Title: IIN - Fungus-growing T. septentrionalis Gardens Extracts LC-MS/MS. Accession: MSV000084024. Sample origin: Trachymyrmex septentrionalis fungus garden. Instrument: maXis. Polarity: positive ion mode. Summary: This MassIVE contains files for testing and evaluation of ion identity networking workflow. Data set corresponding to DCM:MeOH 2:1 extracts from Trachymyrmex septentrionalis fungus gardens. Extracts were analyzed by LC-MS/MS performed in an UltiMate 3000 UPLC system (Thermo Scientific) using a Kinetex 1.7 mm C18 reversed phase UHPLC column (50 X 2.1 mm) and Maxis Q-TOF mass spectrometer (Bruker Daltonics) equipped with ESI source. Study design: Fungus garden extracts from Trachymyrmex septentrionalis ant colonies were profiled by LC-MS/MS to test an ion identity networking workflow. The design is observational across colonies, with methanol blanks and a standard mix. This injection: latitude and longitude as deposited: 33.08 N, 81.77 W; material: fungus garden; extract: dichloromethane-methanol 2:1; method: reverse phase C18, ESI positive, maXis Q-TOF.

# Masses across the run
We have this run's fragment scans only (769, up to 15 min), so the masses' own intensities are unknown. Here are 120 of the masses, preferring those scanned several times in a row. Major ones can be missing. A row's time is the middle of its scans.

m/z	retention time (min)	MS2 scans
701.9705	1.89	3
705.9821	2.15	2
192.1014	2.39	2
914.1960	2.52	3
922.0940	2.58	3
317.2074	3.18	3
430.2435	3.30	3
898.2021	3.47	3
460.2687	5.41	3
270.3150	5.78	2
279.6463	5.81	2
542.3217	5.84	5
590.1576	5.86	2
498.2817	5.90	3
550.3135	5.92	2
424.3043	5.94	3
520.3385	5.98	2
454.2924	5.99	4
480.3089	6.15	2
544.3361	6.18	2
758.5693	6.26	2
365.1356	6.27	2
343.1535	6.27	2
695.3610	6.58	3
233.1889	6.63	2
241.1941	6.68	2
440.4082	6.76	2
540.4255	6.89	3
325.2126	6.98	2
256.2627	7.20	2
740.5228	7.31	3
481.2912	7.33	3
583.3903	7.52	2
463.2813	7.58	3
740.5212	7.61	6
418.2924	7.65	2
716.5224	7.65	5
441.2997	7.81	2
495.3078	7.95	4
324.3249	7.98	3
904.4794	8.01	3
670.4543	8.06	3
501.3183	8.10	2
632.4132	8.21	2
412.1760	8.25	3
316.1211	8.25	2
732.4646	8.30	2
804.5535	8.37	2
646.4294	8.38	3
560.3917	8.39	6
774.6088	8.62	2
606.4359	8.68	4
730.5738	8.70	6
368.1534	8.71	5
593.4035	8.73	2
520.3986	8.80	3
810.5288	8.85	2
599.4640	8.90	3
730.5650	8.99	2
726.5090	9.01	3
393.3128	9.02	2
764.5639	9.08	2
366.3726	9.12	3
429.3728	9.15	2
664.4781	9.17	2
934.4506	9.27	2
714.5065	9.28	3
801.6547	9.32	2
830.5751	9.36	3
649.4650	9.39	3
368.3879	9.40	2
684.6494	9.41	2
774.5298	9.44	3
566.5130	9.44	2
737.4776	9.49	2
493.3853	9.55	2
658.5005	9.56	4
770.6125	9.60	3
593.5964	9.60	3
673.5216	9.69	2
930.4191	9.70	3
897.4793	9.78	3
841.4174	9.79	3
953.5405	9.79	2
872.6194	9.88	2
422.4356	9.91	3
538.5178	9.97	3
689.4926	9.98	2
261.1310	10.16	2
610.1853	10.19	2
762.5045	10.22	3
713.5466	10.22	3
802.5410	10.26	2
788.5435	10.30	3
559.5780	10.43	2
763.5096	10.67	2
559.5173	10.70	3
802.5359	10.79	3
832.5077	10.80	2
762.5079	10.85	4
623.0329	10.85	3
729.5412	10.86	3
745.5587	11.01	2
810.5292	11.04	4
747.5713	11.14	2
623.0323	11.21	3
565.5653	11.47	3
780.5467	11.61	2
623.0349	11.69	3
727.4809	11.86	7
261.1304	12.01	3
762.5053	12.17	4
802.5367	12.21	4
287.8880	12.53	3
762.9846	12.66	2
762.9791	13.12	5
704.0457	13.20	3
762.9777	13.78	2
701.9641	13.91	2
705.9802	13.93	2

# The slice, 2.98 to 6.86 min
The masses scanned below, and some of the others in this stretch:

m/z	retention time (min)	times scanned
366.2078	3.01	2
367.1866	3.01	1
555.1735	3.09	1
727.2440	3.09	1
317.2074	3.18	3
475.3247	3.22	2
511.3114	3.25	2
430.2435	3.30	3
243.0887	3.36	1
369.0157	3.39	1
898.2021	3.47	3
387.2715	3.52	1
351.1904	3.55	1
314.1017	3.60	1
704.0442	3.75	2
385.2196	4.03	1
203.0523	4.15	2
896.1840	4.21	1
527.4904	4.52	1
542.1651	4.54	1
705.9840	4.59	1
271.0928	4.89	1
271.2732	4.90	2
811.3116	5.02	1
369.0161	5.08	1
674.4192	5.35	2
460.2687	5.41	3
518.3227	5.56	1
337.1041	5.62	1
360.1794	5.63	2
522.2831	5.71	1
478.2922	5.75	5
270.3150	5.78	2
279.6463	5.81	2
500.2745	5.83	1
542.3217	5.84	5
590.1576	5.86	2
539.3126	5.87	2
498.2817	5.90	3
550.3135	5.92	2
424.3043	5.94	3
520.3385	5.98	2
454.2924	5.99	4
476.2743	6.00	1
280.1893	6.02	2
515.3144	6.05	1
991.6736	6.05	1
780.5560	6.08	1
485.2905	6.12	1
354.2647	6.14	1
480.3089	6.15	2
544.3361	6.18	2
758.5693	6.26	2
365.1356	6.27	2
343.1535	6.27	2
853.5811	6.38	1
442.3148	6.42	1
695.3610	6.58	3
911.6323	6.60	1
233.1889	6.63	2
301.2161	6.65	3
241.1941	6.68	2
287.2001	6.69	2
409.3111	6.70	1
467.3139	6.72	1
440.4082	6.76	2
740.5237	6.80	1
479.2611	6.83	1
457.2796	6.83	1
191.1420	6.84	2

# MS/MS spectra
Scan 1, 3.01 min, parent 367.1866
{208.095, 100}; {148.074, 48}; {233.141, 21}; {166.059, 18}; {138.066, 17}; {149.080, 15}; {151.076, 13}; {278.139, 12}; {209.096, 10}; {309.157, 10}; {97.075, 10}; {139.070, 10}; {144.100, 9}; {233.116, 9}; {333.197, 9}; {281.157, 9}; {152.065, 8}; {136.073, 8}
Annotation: Ion C18H27N2O6+, likely [M+H]+ of C18H26N2O6; structure open. Estimated probability 0.81.
Annotated peaks: m/z 278.139 C15H20NO4+ loss of C3H7NO2; m/z 233.116 C14H17O3+; m/z 208.095 C11H14NO3+; m/z 151.076 C9H11O2+; m/z 139.070 C3H11N2O4+; m/z 97.075 C5H9N2+

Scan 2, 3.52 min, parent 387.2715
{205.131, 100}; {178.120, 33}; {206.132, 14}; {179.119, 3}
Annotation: Composition C20H36N4NaO2+; not identified further. Estimated probability 0.98.
Annotated peaks: m/z 205.131 C10H18N2NaO+; m/z 178.120 C9H17NNaO+

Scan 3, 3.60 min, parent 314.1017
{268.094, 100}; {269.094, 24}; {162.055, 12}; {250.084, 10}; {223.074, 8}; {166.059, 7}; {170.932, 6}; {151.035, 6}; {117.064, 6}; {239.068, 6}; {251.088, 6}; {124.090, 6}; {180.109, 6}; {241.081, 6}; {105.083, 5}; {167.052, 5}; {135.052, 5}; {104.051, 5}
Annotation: Ion C17H16NO5+, likely [M+H]+ of C17H15NO5; structure open.

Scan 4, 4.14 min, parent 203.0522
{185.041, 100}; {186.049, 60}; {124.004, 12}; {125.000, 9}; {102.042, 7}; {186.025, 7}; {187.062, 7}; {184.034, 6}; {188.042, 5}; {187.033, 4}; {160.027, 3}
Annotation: [M+H]+ of C12H10OS, probably Diphenylsulfoxide, [O-][S+](c1ccccc1)c1ccccc1. Estimated probability 0.73.
Annotated peaks: m/z 185.041 C12H9S+ loss of H2O
Possible structures for C12H10OS [M+H]+ (probability): 0.73 Diphenylsulfoxide, [O-][S+](c1ccccc1)c1ccccc1; 0.27 not listed

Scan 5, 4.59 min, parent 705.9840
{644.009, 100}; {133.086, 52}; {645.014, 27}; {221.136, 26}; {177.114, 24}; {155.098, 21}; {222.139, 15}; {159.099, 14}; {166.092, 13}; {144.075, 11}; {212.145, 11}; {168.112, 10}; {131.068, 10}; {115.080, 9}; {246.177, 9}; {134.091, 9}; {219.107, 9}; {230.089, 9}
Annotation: Fragments with one fitting formula: 144.075 C5H10N3O2+.

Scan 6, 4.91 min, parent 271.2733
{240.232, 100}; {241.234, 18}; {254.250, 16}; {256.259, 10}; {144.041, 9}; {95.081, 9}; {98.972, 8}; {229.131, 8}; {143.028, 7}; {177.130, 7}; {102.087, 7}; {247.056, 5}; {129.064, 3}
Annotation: [M+H]+ of C16H34N2O; a weak lead is N-[3-(methylamino)propyl]dodecanamide, CCCCCCCCCCCC(=O)NCCCNC or something close to it. A better scan would help confirm this. Estimated probability 0.61.
Annotated peaks: m/z 254.250 C16H32NO+ loss of NH3; m/z 240.232 C15H30NO+ loss of CH5N

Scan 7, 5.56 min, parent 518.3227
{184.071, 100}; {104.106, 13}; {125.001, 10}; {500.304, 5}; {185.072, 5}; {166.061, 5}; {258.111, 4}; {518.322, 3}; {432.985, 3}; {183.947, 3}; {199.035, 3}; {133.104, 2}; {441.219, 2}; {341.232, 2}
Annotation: Composition C26H49NO7P+; not identified further. A better scan would help confirm this.

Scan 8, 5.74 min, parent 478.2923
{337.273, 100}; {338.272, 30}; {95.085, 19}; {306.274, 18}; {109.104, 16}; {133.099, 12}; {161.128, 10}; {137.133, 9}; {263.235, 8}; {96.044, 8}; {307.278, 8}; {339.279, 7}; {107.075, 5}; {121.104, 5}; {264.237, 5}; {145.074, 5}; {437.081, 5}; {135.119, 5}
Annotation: LPE 18:2, C23H44NO7P, [M+H]+; lysophosphatidylethanolamine by its class-specific fragments.
Annotated peaks: m/z 337.273 C21H37O3+; m/z 263.235 C18H31O+; m/z 137.133 C10H17+; m/z 96.044 C5H6NO+; m/z 95.085 C7H11+

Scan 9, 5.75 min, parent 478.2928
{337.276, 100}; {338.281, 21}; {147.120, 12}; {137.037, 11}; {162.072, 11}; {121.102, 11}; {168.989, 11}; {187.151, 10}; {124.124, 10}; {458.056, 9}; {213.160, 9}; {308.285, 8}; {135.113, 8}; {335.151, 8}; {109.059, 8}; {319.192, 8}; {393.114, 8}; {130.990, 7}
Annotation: Fragments are those of a lysophosphatidylethanolamine. Mass fits LPE 18:2, C23H44NO7P, as [M+H]+.
Annotated peaks: m/z 168.989 C3H6O6P+; m/z 130.990 C4H4O3P+; m/z 121.102 C9H13+

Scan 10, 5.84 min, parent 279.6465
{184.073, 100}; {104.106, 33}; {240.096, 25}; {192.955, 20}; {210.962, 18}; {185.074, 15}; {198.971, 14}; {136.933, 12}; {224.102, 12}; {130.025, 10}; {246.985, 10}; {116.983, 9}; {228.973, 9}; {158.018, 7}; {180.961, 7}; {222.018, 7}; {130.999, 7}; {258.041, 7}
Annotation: Unassigned.

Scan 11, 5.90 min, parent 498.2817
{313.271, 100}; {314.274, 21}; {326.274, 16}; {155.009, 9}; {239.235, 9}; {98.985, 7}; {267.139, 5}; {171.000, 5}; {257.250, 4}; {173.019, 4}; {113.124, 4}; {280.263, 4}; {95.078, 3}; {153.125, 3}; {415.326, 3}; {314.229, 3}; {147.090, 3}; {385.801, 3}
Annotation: Composition C22H45NO9P+; not identified further. Estimated probability 1.00.
Annotated peaks: m/z 313.271 C19H37O3+; m/z 267.139 C18H19O2+; m/z 239.235 C16H31O+; m/z 155.009 C3H8O5P+; m/z 98.985 H4O4P+

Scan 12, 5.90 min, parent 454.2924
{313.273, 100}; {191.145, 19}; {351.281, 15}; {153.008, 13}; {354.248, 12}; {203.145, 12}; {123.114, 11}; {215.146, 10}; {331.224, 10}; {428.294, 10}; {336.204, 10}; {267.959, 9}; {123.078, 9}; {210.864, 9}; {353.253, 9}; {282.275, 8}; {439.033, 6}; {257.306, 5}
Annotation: LPE 16:0, C21H44NO7P, [M+H]+; lysophosphatidylethanolamine by its class-specific fragments.
Annotated peaks: m/z 313.273 C19H37O3+; m/z 203.145 C14H19O+

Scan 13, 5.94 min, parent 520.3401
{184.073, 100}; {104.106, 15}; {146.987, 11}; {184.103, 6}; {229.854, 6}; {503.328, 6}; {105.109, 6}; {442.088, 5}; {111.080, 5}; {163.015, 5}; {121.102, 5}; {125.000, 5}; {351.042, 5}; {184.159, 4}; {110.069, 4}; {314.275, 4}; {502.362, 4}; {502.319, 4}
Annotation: LPC 18:2, C26H50NO7P, [M+H]+; lysophosphatidylcholine by its class-specific fragments.
Annotated peaks: m/z 184.073 C5H15NO4P+; m/z 163.015 C5H8O4P+; m/z 125.000 C2H6O4P+; m/z 121.102 C9H13+; m/z 111.080 C7H11O+; m/z 104.106 C5H14NO+

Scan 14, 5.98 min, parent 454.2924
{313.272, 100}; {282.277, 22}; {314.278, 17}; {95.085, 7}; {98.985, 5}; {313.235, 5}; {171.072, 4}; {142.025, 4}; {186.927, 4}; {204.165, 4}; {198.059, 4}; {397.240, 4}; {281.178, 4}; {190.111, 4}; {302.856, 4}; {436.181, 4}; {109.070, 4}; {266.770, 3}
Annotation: lysophosphatidylethanolamine; LPE 16:0; C21H44NO7P; [M+H]+.
Annotated peaks: m/z 313.272 C19H37O3+; m/z 313.235 C18H33O4+; m/z 282.277 C18H36NO+; m/z 142.025 C2H9NO4P+; m/z 98.985 H4O4P+; m/z 95.085 C7H11+

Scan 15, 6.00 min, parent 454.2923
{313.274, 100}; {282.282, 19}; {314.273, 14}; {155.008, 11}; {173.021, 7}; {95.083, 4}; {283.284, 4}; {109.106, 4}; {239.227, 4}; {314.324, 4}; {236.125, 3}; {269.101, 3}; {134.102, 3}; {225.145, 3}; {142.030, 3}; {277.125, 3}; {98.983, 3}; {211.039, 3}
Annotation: Lipid: LPE 16:0 (C21H44NO7P, [M+H]+). The spectrum gives chain length, not branching or attachment site.
Annotated peaks: m/z 313.274 C19H37O3+; m/z 173.021 C3H10O6P+

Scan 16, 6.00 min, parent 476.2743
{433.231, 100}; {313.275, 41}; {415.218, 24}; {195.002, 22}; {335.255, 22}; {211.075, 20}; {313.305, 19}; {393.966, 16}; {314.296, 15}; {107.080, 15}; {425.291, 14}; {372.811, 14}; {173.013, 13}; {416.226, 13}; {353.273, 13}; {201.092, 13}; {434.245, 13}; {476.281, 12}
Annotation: Elutes with scan 12, and together they fit one molecule, C21H44NO7P, as [M+H]+ there and [M+Na]+ here. Probably LPE 16:0, C21H44NO7P, as [M+Na]+. Estimated probability 0.82.
Annotated peaks: m/z 433.231 C19H39NaO7P+ loss of C2H5N; m/z 415.218 C19H37NaO6P+ loss of C2H7NO; m/z 335.255 C19H36NaO3+; m/z 313.275 C19H37O3+; m/z 201.092 C13H13O2+; m/z 195.002 C3H9NaO6P+

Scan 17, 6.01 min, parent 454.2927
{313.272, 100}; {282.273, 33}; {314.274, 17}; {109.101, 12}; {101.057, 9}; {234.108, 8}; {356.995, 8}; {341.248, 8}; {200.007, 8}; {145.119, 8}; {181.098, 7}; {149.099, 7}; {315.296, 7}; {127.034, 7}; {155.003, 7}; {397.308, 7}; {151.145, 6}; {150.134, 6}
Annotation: lysophosphatidylethanolamine; LPE 16:0; C21H44NO7P; [M+H]+.
Annotated peaks: m/z 313.272 C19H37O3+; m/z 181.098 C7H18O3P+; m/z 109.101 C8H13+

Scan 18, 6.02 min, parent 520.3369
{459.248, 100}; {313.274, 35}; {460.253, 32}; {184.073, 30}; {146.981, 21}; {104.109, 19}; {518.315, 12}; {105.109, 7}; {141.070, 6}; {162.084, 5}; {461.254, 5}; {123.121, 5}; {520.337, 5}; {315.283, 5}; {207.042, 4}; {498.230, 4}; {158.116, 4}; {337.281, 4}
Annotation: Composition C26H51NO7P+; not identified further. Some main peaks are unassigned, so the spectrum may be mixed.

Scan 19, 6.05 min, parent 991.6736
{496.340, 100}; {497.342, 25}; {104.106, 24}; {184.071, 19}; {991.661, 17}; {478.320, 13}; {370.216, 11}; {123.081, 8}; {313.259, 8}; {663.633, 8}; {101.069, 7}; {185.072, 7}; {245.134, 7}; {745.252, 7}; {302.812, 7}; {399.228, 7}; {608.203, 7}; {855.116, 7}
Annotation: Tentatively the lipid LPC 16:0 (C24H50NO7P, [2M+H]+). Another ion of the same compound would help confirm this. Estimated probability 0.57.
Annotated peaks: m/z 991.661 precursor; m/z 123.081 C8H11O+; m/z 104.106 C5H14NO+

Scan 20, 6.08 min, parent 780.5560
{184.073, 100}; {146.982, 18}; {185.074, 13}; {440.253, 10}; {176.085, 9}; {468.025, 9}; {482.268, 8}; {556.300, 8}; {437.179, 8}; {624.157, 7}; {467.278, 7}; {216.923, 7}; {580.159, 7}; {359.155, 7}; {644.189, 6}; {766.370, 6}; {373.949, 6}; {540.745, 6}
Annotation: Probably PC 36:5, C44H78NO8P, as [M+H]+. Estimated probability 0.78.
Annotated peaks: m/z 556.300 C28H47NO8P+; m/z 482.268 C25H41NO6P+; m/z 467.278 C22H44O8P+; m/z 184.073 C5H15NO4P+

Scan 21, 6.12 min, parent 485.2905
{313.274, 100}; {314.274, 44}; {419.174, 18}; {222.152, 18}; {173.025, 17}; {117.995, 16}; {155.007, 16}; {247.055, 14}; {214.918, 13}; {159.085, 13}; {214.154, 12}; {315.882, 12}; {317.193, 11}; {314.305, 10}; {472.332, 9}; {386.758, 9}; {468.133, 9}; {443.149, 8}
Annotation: Tentatively the lipid LPG 16:0 (C22H45O9P, [M+H]+). Estimated probability 0.53.
Annotated peaks: m/z 313.274 C19H37O3+

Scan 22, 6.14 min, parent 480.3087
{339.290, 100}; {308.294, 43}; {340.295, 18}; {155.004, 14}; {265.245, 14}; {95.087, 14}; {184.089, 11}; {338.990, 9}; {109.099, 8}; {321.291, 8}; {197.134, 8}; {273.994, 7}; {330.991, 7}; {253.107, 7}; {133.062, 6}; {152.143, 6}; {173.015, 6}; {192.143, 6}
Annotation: lysophosphatidylethanolamine; LPE 18:1; C23H46NO7P; [M+H]+. The chain is known only by its carbons and double bonds.
Annotated peaks: m/z 339.290 C21H39O3+; m/z 308.294 C20H38NO+; m/z 152.143 C10H18N+

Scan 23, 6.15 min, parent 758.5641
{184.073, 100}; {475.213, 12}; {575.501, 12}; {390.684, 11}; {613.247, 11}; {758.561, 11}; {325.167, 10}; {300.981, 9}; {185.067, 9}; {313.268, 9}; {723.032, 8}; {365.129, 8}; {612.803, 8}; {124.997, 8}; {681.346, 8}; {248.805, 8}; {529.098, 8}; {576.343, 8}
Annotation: Lipid: PC 34:2 (C42H80NO8P, [M+H]+).
Annotated peaks: m/z 758.561 precursor; m/z 575.501 C37H67O4+; m/z 184.073 C5H15NO4P+

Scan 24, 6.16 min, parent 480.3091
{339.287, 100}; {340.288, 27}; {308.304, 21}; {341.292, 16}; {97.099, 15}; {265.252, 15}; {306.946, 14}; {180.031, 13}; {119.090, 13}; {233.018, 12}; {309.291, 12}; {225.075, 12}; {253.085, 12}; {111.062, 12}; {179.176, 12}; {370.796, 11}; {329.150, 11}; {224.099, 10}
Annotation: Lipid: LPE 18:1 (C23H46NO7P, [M+H]+).
Annotated peaks: m/z 339.287 C21H39O3+; m/z 265.252 C18H33O+

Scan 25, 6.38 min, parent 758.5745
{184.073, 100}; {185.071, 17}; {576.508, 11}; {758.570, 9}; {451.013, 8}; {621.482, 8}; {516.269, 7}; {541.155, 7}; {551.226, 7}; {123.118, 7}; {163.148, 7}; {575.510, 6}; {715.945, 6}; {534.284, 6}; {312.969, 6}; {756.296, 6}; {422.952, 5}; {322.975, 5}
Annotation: Ion C42H81NO8P+, likely [M+H]+ of C42H80NO8P; structure open. A better scan would help confirm this. Estimated probability 0.90.
Annotated peaks: m/z 758.570 precursor; m/z 184.073 C5H15NO4P+; m/z 163.148 C12H19+

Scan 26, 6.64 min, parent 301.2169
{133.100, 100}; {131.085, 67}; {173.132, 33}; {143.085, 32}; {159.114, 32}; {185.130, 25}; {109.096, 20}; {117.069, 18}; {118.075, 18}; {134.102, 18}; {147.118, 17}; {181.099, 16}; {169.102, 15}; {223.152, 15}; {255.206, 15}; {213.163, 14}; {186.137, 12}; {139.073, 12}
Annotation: Composition C20H29O2+; not identified further. Estimated probability 1.00.
Annotated peaks: m/z 213.163 C16H21+ loss of C4H8O2; m/z 173.132 C13H17+; m/z 169.102 C13H13+; m/z 143.085 C11H11+; m/z 133.100 C10H13+; m/z 131.085 C10H11+; m/z 117.069 C9H9+

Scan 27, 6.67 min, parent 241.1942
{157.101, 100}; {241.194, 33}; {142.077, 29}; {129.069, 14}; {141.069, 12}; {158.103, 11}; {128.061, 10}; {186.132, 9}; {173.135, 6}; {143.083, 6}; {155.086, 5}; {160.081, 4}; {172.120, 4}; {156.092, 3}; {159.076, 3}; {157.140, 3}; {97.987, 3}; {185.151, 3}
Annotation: Composition C18H25+; not identified further. Estimated probability 1.00.
Annotated peaks: m/z 241.194 precursor; m/z 157.101 C12H13+ loss of C6H12; m/z 155.086 C12H11+ loss of C6H14; m/z 141.069 C11H9+; m/z 129.069 C10H9+

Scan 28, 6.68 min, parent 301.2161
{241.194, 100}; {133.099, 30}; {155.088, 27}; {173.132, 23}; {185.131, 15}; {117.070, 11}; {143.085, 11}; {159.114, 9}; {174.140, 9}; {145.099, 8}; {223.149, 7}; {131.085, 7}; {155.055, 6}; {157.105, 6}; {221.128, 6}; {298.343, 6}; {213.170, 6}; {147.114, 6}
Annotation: Composition C20H29O2+; not identified further. Estimated probability 0.97.
Annotated peaks: m/z 241.194 C18H25+ loss of C2H4O2; m/z 223.149 C17H19+; m/z 185.131 C14H17+; m/z 173.132 C13H17+; m/z 143.085 C11H11+; m/z 131.085 C10H11+; m/z 117.070 C9H9+

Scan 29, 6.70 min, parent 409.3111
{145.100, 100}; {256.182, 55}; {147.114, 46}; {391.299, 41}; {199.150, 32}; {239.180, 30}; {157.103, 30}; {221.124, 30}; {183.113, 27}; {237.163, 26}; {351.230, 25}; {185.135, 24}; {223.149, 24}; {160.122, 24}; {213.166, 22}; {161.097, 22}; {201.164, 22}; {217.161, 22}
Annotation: Mass differences fit H2O to 391.299.

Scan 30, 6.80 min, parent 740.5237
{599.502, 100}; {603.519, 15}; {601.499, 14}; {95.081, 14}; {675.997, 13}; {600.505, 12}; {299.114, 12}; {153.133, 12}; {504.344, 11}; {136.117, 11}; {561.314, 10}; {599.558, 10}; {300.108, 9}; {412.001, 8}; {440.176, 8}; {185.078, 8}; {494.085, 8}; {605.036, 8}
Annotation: Fragments are those of a phosphatidylethanolamine. Mass fits PE 36:4, C41H74NO8P, as [M+H]+.
Annotated peaks: m/z 599.502 C39H67O4+; m/z 504.344 C26H51NO6P+

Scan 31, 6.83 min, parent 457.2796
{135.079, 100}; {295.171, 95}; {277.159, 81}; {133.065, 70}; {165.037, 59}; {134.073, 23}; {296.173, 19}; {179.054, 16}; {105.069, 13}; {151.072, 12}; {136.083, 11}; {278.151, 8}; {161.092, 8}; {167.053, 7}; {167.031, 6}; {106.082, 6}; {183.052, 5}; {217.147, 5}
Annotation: Ion C25H45O3S2+, likely [M+H]+ of C25H44O3S2; structure open. Estimated probability 0.80.
Annotated peaks: m/z 295.171 C17H27O2S+; m/z 183.052 C6H15O2S2+; m/z 179.054 C10H11OS+; m/z 167.053 C9H11OS+; m/z 165.037 C9H9OS+; m/z 135.079 C9H11O+; m/z 133.065 C9H9O+; m/z 105.069 C8H9+

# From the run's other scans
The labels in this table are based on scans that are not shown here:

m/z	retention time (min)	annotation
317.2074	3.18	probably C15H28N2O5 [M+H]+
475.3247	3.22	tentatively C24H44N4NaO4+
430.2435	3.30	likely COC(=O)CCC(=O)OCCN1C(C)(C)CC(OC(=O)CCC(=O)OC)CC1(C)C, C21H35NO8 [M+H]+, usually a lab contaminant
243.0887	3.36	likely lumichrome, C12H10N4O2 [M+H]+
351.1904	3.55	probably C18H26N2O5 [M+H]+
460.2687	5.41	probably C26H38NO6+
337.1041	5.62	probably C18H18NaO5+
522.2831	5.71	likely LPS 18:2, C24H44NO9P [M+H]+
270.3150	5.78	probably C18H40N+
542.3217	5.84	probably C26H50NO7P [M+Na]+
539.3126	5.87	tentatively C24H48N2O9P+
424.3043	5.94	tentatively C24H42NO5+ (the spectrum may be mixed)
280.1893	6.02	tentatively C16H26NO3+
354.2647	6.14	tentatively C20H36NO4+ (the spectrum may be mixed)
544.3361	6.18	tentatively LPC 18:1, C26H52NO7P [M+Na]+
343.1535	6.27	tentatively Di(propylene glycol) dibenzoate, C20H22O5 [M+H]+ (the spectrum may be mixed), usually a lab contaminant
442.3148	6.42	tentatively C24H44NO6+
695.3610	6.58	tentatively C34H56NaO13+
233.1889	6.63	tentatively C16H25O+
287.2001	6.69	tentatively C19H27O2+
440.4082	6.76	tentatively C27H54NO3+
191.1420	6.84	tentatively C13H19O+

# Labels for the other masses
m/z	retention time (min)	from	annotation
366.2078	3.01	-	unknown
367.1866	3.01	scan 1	probably C18H26N2O6 [M+H]+
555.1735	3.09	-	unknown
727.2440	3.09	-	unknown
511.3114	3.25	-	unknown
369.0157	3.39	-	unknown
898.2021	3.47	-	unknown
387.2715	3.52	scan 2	C20H36N4NaO2+
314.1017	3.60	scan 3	probably C17H15NO5 [M+H]+
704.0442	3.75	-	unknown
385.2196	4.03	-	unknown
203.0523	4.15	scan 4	likely Diphenylsulfoxide, C12H10OS [M+H]+, usually a lab contaminant
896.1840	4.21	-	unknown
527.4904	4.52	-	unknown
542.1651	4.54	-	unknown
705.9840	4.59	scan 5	unknown
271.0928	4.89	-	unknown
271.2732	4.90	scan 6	tentatively N-[3-(methylamino)propyl]dodecanamide or an isomer, C16H34N2O [M+H]+, usually a lab contaminant
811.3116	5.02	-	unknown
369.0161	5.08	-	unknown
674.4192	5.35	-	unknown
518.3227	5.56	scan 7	probably C26H49NO7P+
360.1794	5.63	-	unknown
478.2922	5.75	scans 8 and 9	LPE 18:2, C23H44NO7P [M+H]+
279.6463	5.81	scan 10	unknown
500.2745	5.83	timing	probably [M+Na]+ of the molecule that gives 478.2922 (LPE 18:2)
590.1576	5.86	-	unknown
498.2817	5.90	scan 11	C22H45NO9P+
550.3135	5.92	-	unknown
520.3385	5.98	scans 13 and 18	LPC 18:2, C26H50NO7P [M+H]+
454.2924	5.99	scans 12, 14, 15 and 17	LPE 16:0, C21H44NO7P [M+H]+
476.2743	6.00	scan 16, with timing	probably [M+Na]+ of the molecule that gives 454.2924 (LPE 16:0)
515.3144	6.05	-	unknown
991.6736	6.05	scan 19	tentatively LPC 16:0, C24H50NO7P [2M+H]+
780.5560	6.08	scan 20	likely PC 36:5, C44H78NO8P [M+H]+
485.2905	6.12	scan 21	tentatively LPG 16:0, C22H45O9P [M+H]+
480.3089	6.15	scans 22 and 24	LPE 18:1, C23H46NO7P [M+H]+
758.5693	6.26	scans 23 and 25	PC 34:2, C42H80NO8P [M+H]+
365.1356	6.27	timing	probably [M+Na]+ of the molecule that gives 343.1535 (tentatively Di(propylene glycol) dibenzoate), usually a lab contaminant
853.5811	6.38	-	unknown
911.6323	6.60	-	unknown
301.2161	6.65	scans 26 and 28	C20H29O2+
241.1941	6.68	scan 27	C18H25+
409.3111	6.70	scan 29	unknown
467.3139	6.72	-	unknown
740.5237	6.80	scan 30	PE 36:4, C41H74NO8P [M+H]+
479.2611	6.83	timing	probably [M+Na]+ of the molecule that gives 457.2796 (C25H44O3S2)
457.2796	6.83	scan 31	probably C25H44O3S2 [M+H]+

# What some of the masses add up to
- At 5.75 min, 2 masses probably come from one molecule, LPE 18:2 (C23H44NO7P): 478.2922 [M+H]+ and 500.2745 [M+Na]+.
- At 5.99 min, 2 masses probably come from one molecule, LPE 16:0 (C21H44NO7P): 454.2924 [M+H]+ and 476.2743 [M+Na]+.
- At 6.27 min, 2 masses probably come from one molecule, tentatively Di(propylene glycol) dibenzoate (C20H22O5), usually a lab contaminant: 343.1535 [M+H]+ and 365.1356 [M+Na]+.
- At 6.83 min, 2 masses probably come from one molecule, C25H44O3S2: 457.2796 [M+H]+ and 479.2611 [M+Na]+.